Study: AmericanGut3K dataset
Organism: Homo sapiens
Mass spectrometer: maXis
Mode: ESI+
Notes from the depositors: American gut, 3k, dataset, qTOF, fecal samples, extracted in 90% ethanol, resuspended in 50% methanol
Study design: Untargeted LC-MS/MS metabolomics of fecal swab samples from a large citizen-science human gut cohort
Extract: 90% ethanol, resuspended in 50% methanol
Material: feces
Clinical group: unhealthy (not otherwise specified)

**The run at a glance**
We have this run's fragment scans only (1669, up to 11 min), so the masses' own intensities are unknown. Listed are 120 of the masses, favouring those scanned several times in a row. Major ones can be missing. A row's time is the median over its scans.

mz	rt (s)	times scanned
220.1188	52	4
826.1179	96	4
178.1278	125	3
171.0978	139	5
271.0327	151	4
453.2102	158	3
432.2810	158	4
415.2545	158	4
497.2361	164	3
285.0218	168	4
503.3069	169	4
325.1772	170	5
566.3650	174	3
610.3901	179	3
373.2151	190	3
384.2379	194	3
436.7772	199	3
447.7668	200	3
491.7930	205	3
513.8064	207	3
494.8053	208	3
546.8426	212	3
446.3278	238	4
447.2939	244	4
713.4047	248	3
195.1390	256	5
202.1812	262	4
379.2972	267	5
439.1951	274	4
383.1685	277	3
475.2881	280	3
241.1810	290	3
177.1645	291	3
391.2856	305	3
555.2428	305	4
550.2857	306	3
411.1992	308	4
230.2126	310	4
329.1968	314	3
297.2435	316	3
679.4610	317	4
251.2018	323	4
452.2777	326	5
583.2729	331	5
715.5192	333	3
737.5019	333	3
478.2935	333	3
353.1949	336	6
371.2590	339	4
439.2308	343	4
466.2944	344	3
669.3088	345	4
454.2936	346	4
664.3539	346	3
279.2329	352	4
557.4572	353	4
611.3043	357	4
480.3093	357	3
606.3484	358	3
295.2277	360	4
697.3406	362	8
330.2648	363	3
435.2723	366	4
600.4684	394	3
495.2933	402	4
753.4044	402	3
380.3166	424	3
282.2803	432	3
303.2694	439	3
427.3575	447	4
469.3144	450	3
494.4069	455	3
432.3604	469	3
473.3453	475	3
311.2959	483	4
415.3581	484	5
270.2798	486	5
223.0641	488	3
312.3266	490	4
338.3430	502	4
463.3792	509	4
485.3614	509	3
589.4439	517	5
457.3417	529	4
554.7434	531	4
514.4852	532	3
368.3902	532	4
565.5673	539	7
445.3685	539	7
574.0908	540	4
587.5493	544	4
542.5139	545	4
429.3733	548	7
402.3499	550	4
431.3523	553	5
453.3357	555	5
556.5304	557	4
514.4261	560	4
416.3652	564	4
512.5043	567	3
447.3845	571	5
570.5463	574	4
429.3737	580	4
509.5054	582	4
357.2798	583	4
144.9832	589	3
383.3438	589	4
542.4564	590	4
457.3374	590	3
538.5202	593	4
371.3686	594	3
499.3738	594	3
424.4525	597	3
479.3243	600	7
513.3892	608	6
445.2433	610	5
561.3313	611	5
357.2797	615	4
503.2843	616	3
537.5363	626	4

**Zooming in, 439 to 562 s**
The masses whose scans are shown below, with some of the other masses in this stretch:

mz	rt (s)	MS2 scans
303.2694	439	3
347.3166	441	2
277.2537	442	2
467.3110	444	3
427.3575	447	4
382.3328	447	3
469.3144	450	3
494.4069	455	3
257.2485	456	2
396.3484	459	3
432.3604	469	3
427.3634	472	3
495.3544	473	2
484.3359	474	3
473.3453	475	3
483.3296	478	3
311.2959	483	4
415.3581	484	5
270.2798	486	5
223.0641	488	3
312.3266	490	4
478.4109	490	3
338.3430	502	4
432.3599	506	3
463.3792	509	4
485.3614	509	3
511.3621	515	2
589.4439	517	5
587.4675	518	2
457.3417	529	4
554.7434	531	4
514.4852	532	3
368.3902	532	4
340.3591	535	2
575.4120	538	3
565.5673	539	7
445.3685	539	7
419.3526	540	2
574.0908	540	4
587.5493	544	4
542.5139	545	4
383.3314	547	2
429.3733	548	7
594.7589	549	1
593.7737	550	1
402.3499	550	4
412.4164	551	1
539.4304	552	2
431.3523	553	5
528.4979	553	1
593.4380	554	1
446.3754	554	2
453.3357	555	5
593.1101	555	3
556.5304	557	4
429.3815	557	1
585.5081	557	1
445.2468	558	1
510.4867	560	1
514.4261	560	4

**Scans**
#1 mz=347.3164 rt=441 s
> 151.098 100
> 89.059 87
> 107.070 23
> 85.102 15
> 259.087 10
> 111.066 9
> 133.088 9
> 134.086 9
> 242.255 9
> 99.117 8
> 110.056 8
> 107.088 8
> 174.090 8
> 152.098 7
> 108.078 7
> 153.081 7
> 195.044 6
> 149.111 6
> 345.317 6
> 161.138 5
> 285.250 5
Tentatively 2-[2-(2-tetradecoxyethoxy)ethoxy]ethanol, CCCCCCCCCCCCCCOCCOCCOCCO or a related isomer (C20H42O4, [M+H]+). Confidence 0.58. Likely class: Organooxygen compounds. A better scan would help confirm this.
Peaks:
85.102 C6H13+
99.117 C7H15+
107.070 C4H11O3+
151.098 C6H15O4+ loss of C14H28

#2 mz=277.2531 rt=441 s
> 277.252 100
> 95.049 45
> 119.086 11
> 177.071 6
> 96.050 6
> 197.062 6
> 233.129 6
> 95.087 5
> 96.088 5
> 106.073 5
C19H33O+; most likely C19H32O as [M+H]+. No structure assigned. A better scan would help confirm this. Confidence 0.74.
Candidates for C19H32O [M+H]+, with the chance of each:
5alpha-Androstan-3beta-ol, CC12CCCC1C1CCC3CC(O)CCC3(C)C1CC2 (11%)
1-methoxyoctadeca-1,9,12,15-tetraene, CCC=CCC=CCC=CCCCCCCC=COC (3%)
not listed (86%)
Peaks:
95.049 C6H7O+ loss of C13H26
119.086 C9H11+ loss of C10H22O
277.252 precursor

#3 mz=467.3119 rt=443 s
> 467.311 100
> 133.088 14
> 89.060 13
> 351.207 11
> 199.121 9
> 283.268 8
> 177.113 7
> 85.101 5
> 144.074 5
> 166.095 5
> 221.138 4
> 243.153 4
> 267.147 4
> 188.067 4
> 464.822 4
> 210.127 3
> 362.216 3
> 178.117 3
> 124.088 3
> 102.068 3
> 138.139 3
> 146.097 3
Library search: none. No confident formula. Small ions: 146.097 C10H12N+, 89.060 C4H9O2+, 85.101 C6H13+. Possible markers: 89.060 (polyethylene glycol unit).

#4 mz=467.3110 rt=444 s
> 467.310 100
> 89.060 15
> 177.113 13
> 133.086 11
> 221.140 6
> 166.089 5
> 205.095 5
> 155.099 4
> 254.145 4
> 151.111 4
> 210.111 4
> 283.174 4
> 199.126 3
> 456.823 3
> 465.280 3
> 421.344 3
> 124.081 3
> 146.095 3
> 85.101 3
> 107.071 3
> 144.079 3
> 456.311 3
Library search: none. No confident formula. Small ions: 107.071 C4H11O3+, 89.060 C4H9O2+, 85.101 C6H13+. Possible markers: 89.060 (polyethylene glycol unit).

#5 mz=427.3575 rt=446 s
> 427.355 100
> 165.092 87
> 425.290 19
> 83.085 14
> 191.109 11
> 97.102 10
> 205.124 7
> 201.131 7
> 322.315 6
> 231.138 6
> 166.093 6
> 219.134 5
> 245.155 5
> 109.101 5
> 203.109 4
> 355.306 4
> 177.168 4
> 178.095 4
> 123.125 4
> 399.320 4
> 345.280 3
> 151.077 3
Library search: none. Tentative formulas, best first: C29H47O2+, score 0.70. Under C29H47O2+: fragments: 245.155 C16H21O2+, 231.138 C15H19O2+, 205.124 C13H17O2+, 165.092 C10H13O2+, 109.101 C8H13+, 97.102 C7H13+, 83.085 C6H11+.

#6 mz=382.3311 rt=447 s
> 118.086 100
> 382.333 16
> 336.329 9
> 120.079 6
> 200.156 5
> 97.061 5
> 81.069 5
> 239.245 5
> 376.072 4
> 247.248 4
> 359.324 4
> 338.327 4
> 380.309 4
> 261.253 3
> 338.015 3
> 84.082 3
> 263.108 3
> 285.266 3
Tentatively the lipid FA 18:1 amide of valine (C23H43NO3, [M+H]+). A better scan would help confirm this. Confidence 0.69.
Peaks:
118.086 C5H12NO2+
382.333 precursor

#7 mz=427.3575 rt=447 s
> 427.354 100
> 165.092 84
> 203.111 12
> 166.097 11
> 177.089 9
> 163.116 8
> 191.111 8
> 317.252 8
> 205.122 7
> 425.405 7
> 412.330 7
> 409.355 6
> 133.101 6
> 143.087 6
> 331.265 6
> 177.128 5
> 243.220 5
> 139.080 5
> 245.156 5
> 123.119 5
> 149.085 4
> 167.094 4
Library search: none. Tentative formulas, best first: C29H47O2+, score 0.38. Small ions: 143.087 C11H11+, 133.101 C10H13+.

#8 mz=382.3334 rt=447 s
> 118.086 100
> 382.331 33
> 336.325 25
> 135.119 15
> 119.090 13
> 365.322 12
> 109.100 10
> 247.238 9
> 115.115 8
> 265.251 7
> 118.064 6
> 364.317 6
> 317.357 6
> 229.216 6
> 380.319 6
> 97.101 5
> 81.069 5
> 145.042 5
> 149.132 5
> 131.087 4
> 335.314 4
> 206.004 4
Tentatively the lipid FA 18:1 amide of valine (C23H43NO3, [M+H]+). A better scan would help confirm this. Confidence 0.69.
Peaks:
97.101 C7H13+
109.100 C8H13+
118.064 C8H8N+
118.086 C5H12NO2+
229.216 C14H29O2+ loss of C9H15NO
336.325 C22H42NO+ loss of CH2O2
382.331 precursor

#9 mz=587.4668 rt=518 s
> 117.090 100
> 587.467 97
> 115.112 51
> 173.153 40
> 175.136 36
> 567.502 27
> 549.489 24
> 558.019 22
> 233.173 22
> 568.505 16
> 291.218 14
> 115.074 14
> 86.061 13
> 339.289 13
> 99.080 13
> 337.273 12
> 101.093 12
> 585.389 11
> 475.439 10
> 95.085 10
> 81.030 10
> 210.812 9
Ion formula probably C37H63O5+. A better scan would help confirm this.

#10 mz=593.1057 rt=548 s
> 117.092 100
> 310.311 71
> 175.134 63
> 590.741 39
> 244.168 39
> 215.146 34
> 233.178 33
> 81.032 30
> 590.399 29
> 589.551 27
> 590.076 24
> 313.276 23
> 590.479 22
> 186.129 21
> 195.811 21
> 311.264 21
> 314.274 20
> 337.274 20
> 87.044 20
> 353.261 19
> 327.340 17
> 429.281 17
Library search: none. No confident formula. Small ions: 117.092 C6H13O2+, 87.044 C4H7O2+.

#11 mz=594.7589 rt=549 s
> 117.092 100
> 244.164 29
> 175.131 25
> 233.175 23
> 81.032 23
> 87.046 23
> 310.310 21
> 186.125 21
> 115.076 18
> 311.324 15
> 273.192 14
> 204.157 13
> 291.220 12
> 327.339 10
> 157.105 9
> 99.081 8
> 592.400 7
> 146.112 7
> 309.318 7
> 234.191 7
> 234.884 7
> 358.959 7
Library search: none. No confident formula. Small ions: 117.092 C6H13O2+, 115.076 C6H11O2+, 99.081 C6H11O+.

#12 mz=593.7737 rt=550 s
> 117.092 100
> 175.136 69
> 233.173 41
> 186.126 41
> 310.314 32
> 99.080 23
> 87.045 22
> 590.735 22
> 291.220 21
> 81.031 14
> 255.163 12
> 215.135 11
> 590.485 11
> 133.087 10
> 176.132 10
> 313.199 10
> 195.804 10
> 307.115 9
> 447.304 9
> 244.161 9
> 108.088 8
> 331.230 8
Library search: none. No confident formula. Small ions: 117.092 C6H13O2+, 87.045 C4H7O2+.

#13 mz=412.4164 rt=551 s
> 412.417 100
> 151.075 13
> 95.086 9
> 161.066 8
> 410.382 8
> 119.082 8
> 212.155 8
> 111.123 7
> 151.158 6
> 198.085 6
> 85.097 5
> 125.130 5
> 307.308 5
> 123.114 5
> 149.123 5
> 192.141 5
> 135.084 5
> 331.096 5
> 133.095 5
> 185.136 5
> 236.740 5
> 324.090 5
Ion formula probably C26H54NO2+.

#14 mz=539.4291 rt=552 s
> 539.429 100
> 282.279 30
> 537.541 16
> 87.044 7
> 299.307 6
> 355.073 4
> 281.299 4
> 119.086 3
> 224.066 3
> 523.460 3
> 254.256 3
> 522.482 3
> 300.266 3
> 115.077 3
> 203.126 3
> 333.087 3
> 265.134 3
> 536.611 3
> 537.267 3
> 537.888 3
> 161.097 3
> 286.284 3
Ion formula probably C30H60NaO6+. This ion alone may not settle the call.

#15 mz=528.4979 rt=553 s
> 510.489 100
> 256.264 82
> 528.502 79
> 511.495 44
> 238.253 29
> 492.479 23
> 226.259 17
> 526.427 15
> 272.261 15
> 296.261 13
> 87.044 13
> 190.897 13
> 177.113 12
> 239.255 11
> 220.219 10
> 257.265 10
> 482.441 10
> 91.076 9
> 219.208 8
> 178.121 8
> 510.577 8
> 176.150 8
Probably Cer 32:0;O3, C32H65NO4, as [M+H]+. Confidence 0.75.
Peaks:
87.044 C4H7O2+
91.076 C4H11O2+
238.253 C16H32N+
256.264 C16H34NO+
492.479 C32H62NO2+ loss of 2 H2O
510.489 C32H64NO3+ loss of H2O
528.502 precursor

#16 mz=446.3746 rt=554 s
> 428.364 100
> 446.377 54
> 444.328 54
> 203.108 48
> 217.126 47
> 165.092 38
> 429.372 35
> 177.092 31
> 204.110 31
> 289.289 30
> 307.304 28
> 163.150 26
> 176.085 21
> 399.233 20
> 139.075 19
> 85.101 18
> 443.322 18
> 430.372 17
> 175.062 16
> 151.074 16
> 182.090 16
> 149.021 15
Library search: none. No confident formula. Neutral losses: H2O to 428.364. Small ions: 85.101 C6H13+.

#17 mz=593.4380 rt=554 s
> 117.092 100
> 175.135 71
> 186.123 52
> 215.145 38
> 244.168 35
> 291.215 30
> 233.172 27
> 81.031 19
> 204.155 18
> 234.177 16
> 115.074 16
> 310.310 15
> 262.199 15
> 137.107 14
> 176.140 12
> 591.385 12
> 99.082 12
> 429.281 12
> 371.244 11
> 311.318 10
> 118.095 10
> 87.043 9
Ion formula probably C30H61N2O9+. A better scan would help confirm this.

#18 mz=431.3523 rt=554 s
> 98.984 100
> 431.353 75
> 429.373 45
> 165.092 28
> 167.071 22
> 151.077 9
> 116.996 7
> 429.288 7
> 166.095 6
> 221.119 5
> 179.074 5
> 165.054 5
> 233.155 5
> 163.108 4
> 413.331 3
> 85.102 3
Ion formula probably C28H47O3+. A better scan would help confirm this.

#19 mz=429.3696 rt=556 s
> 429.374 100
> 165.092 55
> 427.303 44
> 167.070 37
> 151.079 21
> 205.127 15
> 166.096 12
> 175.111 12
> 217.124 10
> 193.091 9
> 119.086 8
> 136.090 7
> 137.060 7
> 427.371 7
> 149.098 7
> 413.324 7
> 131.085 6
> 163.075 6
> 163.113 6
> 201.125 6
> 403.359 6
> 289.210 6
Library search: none. No confident formula. Small ions: 163.113 C11H15O+, 131.085 C10H11+, 119.086 C9H11+.

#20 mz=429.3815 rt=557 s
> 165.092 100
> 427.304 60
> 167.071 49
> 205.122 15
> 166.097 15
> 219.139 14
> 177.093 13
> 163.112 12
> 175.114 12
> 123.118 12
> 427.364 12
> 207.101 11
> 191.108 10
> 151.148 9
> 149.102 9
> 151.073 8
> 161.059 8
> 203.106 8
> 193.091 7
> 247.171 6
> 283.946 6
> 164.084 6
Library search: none. No confident formula. Small ions: 165.092 C10H13O2+, 163.112 C11H15O+, 151.148 C11H19+.

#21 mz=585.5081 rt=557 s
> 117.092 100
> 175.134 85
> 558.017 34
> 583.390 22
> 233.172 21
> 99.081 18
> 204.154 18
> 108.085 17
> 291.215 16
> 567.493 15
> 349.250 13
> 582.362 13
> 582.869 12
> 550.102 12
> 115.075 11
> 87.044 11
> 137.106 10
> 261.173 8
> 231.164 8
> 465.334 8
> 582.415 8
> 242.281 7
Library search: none. No confident formula. Small ions: 117.092 C6H13O2+, 99.081 C6H11O+, 87.044 C4H7O2+.

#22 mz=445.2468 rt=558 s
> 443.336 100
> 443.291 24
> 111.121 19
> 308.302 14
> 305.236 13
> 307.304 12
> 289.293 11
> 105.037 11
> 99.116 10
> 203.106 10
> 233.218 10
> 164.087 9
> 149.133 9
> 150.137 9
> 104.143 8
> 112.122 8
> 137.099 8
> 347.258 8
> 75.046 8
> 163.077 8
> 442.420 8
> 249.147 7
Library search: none. No confident formula. Small ions: 149.133 C11H17+, 99.116 C7H15+.

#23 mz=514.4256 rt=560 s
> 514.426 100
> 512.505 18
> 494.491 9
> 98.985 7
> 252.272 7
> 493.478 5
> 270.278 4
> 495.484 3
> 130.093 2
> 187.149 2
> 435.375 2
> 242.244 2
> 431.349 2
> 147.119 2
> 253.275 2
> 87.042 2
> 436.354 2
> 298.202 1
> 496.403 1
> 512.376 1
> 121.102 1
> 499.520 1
Ion formula probably C33H56NO3+. A better scan would help confirm this.

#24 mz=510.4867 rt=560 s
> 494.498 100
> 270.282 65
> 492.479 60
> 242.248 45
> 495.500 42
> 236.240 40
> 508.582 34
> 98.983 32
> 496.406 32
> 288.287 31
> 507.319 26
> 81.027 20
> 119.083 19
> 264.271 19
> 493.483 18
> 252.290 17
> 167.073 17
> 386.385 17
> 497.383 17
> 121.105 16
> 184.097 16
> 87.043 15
Ion formula C32H64NO3+; adduct and structure open. A better scan would help confirm this. Much of the strong signal is not assigned to this ion.

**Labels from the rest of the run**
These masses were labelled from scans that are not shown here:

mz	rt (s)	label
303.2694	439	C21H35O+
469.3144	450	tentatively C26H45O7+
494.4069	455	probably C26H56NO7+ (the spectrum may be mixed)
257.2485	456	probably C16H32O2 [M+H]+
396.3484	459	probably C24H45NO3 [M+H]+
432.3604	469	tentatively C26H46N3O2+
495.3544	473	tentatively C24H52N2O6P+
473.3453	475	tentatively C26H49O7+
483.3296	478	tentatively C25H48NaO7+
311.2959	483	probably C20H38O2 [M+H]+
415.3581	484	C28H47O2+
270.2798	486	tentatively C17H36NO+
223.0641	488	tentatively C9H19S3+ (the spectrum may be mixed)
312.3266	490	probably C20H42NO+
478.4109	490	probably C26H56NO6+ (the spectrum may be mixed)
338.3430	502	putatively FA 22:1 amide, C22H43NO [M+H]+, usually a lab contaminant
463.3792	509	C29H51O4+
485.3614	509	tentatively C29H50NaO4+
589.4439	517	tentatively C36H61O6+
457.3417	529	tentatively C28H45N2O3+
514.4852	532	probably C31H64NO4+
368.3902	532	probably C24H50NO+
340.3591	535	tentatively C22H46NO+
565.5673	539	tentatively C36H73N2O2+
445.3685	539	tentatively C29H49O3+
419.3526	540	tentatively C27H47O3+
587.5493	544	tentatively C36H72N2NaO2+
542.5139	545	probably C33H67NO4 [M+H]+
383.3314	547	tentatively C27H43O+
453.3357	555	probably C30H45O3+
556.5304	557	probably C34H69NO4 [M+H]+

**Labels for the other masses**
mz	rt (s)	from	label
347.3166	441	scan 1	tentatively 2-[2-(2-tetradecoxyethoxy)ethoxy]ethanol or an isomer, C20H42O4 [M+H]+, usually a lab contaminant
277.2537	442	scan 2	probably C19H32O [M+H]+
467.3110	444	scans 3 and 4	unknown
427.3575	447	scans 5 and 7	unknown
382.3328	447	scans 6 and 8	tentatively FA 18:1 amide of valine, C23H43NO3 [M+H]+
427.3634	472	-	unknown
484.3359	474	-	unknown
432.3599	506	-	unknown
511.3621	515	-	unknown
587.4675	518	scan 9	tentatively C37H63O5+
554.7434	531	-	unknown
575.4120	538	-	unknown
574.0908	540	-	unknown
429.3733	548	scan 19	unknown
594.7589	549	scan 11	unknown
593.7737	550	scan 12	unknown
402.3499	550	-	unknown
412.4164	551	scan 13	tentatively C26H54NO2+
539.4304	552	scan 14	tentatively C30H60NaO6+
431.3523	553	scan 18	tentatively C28H47O3+
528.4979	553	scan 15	likely Cer 32:0;O3, C32H65NO4 [M+H]+
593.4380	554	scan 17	tentatively C30H61N2O9+
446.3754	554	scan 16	unknown
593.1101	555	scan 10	unknown
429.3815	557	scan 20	unknown
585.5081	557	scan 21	unknown
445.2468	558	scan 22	unknown
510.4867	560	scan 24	probably C32H64NO3+ (the spectrum may be mixed)
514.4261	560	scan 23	tentatively C33H56NO3+